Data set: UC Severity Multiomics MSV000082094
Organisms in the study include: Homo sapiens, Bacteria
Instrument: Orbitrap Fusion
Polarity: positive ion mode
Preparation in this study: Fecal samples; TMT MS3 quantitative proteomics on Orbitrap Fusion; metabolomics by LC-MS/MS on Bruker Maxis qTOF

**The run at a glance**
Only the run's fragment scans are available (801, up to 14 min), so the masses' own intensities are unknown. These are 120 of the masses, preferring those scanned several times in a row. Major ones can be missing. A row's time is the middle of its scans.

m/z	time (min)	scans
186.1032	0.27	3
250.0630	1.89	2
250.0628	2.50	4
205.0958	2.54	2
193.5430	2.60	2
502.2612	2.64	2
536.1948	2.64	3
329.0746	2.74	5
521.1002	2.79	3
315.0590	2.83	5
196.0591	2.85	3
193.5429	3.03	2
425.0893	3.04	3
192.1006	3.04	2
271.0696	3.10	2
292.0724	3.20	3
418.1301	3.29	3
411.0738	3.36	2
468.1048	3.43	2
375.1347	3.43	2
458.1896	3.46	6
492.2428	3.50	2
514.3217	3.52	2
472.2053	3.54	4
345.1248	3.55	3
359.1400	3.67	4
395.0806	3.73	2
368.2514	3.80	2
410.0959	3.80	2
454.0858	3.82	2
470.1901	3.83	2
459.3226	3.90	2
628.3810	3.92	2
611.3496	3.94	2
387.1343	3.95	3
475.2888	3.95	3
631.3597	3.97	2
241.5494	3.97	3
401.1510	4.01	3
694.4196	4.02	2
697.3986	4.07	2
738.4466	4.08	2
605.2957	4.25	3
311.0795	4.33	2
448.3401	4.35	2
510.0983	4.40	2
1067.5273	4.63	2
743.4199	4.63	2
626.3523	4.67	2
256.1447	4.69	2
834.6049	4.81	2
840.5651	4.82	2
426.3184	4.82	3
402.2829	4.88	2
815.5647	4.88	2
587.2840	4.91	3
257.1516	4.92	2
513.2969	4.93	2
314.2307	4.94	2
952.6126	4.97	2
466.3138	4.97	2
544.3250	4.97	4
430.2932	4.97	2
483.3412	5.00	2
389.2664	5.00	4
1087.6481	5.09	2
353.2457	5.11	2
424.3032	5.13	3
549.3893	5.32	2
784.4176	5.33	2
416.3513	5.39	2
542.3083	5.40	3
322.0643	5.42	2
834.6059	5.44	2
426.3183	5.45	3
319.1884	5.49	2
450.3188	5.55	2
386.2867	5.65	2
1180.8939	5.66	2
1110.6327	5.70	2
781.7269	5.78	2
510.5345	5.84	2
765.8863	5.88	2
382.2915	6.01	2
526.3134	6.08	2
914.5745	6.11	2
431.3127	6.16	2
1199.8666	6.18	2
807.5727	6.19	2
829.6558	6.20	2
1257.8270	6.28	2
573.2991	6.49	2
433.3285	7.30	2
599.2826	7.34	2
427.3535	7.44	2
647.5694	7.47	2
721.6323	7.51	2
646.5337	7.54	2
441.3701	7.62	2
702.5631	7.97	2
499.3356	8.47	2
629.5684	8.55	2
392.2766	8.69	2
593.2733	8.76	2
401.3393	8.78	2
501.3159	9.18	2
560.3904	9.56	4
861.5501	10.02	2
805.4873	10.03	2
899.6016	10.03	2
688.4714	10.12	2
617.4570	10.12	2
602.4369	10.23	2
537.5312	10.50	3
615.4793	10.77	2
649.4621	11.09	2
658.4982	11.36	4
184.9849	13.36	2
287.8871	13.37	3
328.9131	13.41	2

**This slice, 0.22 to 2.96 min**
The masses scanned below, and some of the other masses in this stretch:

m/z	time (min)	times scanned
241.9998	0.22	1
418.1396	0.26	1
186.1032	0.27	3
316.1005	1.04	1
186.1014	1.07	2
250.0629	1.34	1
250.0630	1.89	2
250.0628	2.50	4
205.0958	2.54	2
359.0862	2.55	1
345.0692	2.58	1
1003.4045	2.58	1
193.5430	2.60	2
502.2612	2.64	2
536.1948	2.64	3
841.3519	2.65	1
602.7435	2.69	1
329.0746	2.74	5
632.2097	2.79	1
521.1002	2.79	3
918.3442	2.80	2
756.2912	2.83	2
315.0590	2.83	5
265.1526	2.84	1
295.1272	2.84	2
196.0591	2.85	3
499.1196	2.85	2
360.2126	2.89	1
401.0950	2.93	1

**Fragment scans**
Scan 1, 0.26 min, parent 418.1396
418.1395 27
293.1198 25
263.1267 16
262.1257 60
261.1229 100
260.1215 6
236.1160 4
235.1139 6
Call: Ranked ion formulas (unconfirmed): C20H24N3O5S+, score 0.29.

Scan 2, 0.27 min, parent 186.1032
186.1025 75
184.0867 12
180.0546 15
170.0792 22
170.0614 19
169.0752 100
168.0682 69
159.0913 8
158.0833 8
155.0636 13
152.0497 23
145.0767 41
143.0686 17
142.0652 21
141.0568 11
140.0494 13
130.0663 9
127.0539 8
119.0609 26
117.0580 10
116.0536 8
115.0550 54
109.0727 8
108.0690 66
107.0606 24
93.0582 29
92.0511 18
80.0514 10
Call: The ion is C11H12N3+. This scan alone may not settle the call.
Peaks: 107.0606: C6H7N2+ (C5H5N lost); 115.0550: C9H7+ (C2H5N3 lost); 119.0609: C7H7N2+ (C4H5N lost); 127.0539: C10H7+ (CH5N3 lost); 140.0494: C10H6N+ (CH6N2 lost); 142.0652: C10H8N+ (CH4N2 lost); 145.0767: C9H9N2+ (C2H3N lost); 159.0913: C10H11N2+ (HCN lost); 169.0752: C11H9N2+ (NH3 lost); 186.1025: precursor

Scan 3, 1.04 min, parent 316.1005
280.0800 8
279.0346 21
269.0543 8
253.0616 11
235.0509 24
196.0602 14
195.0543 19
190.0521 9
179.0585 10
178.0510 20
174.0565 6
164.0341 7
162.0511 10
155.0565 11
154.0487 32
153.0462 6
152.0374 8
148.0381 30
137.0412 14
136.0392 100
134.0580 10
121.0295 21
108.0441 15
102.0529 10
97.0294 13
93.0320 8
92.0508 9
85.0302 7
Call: Ion C13H18NO8+, likely [M+H]+ of C13H17NO8; structure open. This scan alone may not settle the call.
Structure candidates for C13H17NO8 [M+H]+, most likely first: O=C(O)c1cc(NC2OC(CO)C(O)C(O)C2O)ccc1O 0.16; O=C(O)c1cccc(O)c1NC1OC(CO)C(O)C(O)C1O (in silico) 0.03; something else 0.81
Peaks: 93.0320: C6H5O+; 108.0441: C6H6NO+; 134.0580: C8H8NO+; 136.0392: C7H6NO2+; 148.0381: C8H6NO2+; 154.0487: C7H8NO3+; 164.0341: C8H6NO3+; 196.0602: C9H10NO4+; 280.0800: C13H14NO6+ (2 H2O lost)

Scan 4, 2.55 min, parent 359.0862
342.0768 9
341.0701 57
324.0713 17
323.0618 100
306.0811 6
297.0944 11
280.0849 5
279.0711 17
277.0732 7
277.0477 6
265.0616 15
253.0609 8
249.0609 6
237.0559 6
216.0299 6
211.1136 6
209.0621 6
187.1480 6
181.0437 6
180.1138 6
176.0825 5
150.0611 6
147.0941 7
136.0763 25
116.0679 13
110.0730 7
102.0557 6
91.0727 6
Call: Best ion formula, uncertain: C17H15N2O7+.
Peaks: 102.0557: C4H8NO2+; 136.0763: C8H10NO+; 216.0299: C11H6NO4+; 253.0609: C14H9N2O3+; 265.0616: C15H9N2O3+ (C2H6O4 lost); 323.0618: C17H11N2O5+ (2 H2O lost)

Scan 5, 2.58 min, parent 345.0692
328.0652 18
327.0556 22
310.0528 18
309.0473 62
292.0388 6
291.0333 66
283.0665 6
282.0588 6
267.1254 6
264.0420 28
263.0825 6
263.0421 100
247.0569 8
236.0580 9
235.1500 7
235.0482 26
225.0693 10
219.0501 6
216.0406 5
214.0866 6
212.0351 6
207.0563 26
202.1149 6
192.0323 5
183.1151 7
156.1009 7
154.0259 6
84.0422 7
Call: Ion C16H13N2O7+, likely [M+H]+ of C16H12N2O7; structure open.
Peaks: 214.0866: C13H12NO2+; 309.0473: C16H9N2O5+ (2 H2O lost)

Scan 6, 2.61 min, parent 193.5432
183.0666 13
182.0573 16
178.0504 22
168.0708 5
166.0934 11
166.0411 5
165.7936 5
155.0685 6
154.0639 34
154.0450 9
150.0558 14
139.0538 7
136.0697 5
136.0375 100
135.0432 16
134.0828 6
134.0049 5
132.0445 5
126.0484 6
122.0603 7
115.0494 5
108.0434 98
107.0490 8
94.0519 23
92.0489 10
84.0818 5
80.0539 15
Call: Unassigned.

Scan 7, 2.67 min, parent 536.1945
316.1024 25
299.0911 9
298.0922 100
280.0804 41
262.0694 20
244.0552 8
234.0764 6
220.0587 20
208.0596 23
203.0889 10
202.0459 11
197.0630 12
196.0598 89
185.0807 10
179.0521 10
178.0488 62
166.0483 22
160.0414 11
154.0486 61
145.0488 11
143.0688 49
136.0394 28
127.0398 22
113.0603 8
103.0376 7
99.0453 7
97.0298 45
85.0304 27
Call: Ion C22H34NO14+, likely [M+H]+ of C22H33NO14; structure open. This scan alone may not settle the call.
Peaks: 103.0376: C4H7O3+; 113.0603: C6H9O2+; 136.0394: C7H6NO2+; 143.0688: C7H11O3+; 145.0488: C6H9O4+; 154.0486: C7H8NO3+; 166.0483: C8H8NO3+; 178.0488: C9H8NO3+; 185.0807: C9H13O4+; 196.0598: C9H10NO4+; 203.0889: C9H15O5+; 208.0596: C10H10NO4+; 220.0587: C11H10NO4+; 234.0764: C12H12NO4+; 262.0694: C13H12NO5+; 280.0804: C13H14NO6+; 298.0922: C13H16NO7+; 316.1024: C13H18NO8+

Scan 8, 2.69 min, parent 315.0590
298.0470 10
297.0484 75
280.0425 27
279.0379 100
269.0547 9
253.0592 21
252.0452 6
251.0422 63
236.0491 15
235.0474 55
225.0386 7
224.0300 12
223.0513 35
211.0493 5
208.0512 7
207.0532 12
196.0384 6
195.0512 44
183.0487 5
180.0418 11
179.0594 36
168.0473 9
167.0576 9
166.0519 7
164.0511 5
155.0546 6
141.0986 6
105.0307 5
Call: Ion C15H11N2O6+, likely [M+H]+ of C15H10N2O6; structure open.
Peaks: 179.0594: C12H7N2+; 207.0532: C13H7N2O+; 211.0493: C12H7N2O2+; 253.0592: C14H9N2O3+ (CH2O3 lost); 269.0547: C14H9N2O4+ (CH2O2 lost); 297.0484: C15H9N2O5+ (H2O lost)

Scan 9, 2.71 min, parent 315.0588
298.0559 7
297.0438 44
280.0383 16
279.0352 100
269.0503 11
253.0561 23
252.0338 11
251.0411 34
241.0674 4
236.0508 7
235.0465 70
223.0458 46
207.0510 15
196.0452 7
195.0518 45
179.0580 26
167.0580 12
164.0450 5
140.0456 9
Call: Ion C15H11N2O6+, likely [M+H]+ of C15H10N2O6; structure open.

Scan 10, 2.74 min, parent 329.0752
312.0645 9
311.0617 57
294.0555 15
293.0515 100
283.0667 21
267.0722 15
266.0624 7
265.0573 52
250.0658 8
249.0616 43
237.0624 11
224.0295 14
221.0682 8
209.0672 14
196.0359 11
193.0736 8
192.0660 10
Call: Ion C16H13N2O6+, likely [M+H]+ of C16H12N2O6; structure open.

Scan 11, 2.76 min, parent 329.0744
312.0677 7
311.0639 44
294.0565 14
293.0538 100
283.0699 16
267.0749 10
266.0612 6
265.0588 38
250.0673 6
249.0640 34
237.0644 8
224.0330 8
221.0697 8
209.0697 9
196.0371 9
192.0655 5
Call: Ion C16H13N2O6+, likely [M+H]+ of C16H12N2O6; structure open.
Structure candidates for C16H12N2O6 [M+H]+, most likely first: Actinocin, Cc1c2oc3c(C)ccc(C(=O)O)c3nc-2c(C(=O)O)c(N)c1=O 0.11; something else 0.89
Peaks: 192.0655: C10H10NO3+; 209.0697: C13H9N2O+; 221.0697: C14H9N2O+; 237.0644: C14H9N2O2+ (C2H4O4 lost); 249.0640: C15H9N2O2+ (CH4O4 lost); 265.0588: C15H9N2O3+ (CH2O2 + H2O lost); 267.0749: C15H11N2O3+ (CH2O3 lost); 283.0699: C15H11N2O4+ (CH2O2 lost); 293.0538: C16H9N2O4+ (2 H2O lost); 311.0639: C16H11N2O5+ (H2O lost)

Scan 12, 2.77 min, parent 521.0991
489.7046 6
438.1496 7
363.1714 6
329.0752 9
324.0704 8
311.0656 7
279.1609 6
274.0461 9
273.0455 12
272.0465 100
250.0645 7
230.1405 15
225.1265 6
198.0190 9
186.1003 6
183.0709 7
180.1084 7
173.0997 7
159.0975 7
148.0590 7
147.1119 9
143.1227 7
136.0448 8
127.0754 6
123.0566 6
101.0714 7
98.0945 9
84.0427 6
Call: The ion is C22H22N6NaO4S2+. Another ion of the same compound would help confirm this.
Peaks: 101.0714: C4H9N2O+; 127.0754: C7H11O2+; 147.1119: C6H15N2O2+

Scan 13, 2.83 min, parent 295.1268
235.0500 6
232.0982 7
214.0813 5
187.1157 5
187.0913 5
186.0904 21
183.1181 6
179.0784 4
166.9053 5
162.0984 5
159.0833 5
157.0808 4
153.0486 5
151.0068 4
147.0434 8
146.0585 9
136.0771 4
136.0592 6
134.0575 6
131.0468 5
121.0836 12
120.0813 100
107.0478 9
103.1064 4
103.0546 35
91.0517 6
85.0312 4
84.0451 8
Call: Likely Glutamylphenylalanine, NC(CCC(=O)NC(Cc1ccccc1)C(=O)O)C(=O)O (C14H18N2O5, [M+H]+). Class: Carboxylic acids and derivatives.
Structure candidates for C14H18N2O5 [M+H]+, most likely first: Glutamylphenylalanine, NC(CCC(=O)NC(Cc1ccccc1)C(=O)O)C(=O)O 0.81; something else 0.19
Peaks: 84.0451: C4H6NO+; 103.0546: C8H7+; 107.0478: C7H7O+; 120.0813: C8H10N+ phenylalanine immonium; 136.0592: C4H10NO4+; 146.0585: C9H8NO+; 147.0434: C9H7O2+; 153.0486: C3H9N2O5+; 186.0904: C12H12NO+

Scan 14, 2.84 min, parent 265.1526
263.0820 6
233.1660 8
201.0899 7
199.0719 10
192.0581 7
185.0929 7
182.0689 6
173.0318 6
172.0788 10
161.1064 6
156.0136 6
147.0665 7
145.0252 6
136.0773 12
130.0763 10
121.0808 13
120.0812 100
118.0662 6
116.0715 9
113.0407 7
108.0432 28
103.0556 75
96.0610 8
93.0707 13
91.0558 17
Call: Ion C14H21N2O3+, likely [M+H]+ of C14H20N2O3; structure open. Class: Carboxylic acids and derivatives.
Peaks: 93.0707: C7H9+; 108.0432: C6H6NO+; 120.0812: C8H10N+; 161.1064: C10H13N2+; 201.0899: C13H13O2+

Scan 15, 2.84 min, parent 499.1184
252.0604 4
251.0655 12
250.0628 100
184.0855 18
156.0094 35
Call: The ion is C22H23N6O4S2+.
Peaks: 252.0604: C11H14N3S2+

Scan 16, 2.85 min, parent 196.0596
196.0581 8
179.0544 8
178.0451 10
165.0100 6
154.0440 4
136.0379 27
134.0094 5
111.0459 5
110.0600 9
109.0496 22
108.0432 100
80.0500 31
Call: Likely N-Acetyl Mesalazine, CC(=O)Nc1ccc(O)c(C(=O)O)c1 (C9H9NO4, [M+H]+).
Structure candidates for C9H9NO4 [M+H]+, most likely first: N-Acetyl Mesalazine, CC(=O)Nc1ccc(O)c(C(=O)O)c1 0.83; something else 0.17
Peaks: 80.0500: C5H6N+; 108.0432: C6H6NO+ (C3H4O3 lost); 110.0600: C6H8NO+ (C3H2O3 lost); 136.0379: C7H6NO2+ (C2H4O2 lost); 196.0581: precursor

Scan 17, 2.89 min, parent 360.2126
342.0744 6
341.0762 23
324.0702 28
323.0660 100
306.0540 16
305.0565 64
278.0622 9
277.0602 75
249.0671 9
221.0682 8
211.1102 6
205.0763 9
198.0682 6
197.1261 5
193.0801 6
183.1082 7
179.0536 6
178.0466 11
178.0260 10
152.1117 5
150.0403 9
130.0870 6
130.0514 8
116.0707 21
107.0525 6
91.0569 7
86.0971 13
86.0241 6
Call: Best ion formula, uncertain: C16H30N3O6+. The call may need more than this one scan. Much of the strong signal is not assigned to this ion.

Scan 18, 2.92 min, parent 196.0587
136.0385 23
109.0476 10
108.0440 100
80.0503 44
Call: The ion is C9H10NO4+.
Peaks: 80.0503: C5H6N+; 108.0440: C6H6NO+ (C3H4O3 lost); 136.0385: C7H6NO2+ (C2H4O2 lost)

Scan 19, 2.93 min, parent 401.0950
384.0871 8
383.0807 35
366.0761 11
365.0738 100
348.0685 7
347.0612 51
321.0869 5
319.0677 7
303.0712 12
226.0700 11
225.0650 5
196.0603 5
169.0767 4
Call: Ion C19H17N2O8+, likely [M+H]+ of C19H16N2O8; structure open.
Peaks: 169.0767: C11H9N2+; 196.0603: C9H10NO4+; 225.0650: C13H9N2O2+; 226.0700: C10H12NO5+; 321.0869: C18H13N2O4+ (CH4O4 lost); 348.0685: C16H14NO8+ (C3H3N lost); 365.0738: C19H13N2O6+ (2 H2O lost)

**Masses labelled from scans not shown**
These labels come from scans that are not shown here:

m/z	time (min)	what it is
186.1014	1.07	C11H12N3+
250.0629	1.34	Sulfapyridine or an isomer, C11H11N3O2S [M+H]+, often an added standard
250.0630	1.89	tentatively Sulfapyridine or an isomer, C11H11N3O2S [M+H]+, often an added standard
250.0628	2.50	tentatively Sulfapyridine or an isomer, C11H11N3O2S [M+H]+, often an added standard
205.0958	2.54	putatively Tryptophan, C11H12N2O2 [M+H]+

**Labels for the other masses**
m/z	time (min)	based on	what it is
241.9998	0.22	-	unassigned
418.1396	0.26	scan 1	unassigned
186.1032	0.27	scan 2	probably C11H12N3+
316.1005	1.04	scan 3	probably C13H17NO8 [M+H]+
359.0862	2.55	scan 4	tentatively C17H15N2O7+
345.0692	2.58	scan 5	probably C16H12N2O7 [M+H]+
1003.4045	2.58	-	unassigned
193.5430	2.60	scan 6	unassigned
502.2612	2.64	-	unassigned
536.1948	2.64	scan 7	probably C22H33NO14 [M+H]+
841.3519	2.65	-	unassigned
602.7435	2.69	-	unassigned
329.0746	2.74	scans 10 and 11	probably C16H12N2O6 [M+H]+
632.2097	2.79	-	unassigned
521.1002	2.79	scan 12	probably C22H22N6NaO4S2+
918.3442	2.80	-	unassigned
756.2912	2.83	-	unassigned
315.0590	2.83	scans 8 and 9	probably C15H10N2O6 [M+H]+
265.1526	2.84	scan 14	probably C14H20N2O3 [M+H]+
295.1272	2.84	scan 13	likely Glutamylphenylalanine, C14H18N2O5 [M+H]+
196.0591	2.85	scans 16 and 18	likely N-Acetyl Mesalazine, C9H9NO4 [M+H]+
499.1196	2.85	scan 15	C22H23N6O4S2+
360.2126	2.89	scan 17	tentatively C16H30N3O6+ (the spectrum may be mixed)
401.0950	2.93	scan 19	probably C19H16N2O8 [M+H]+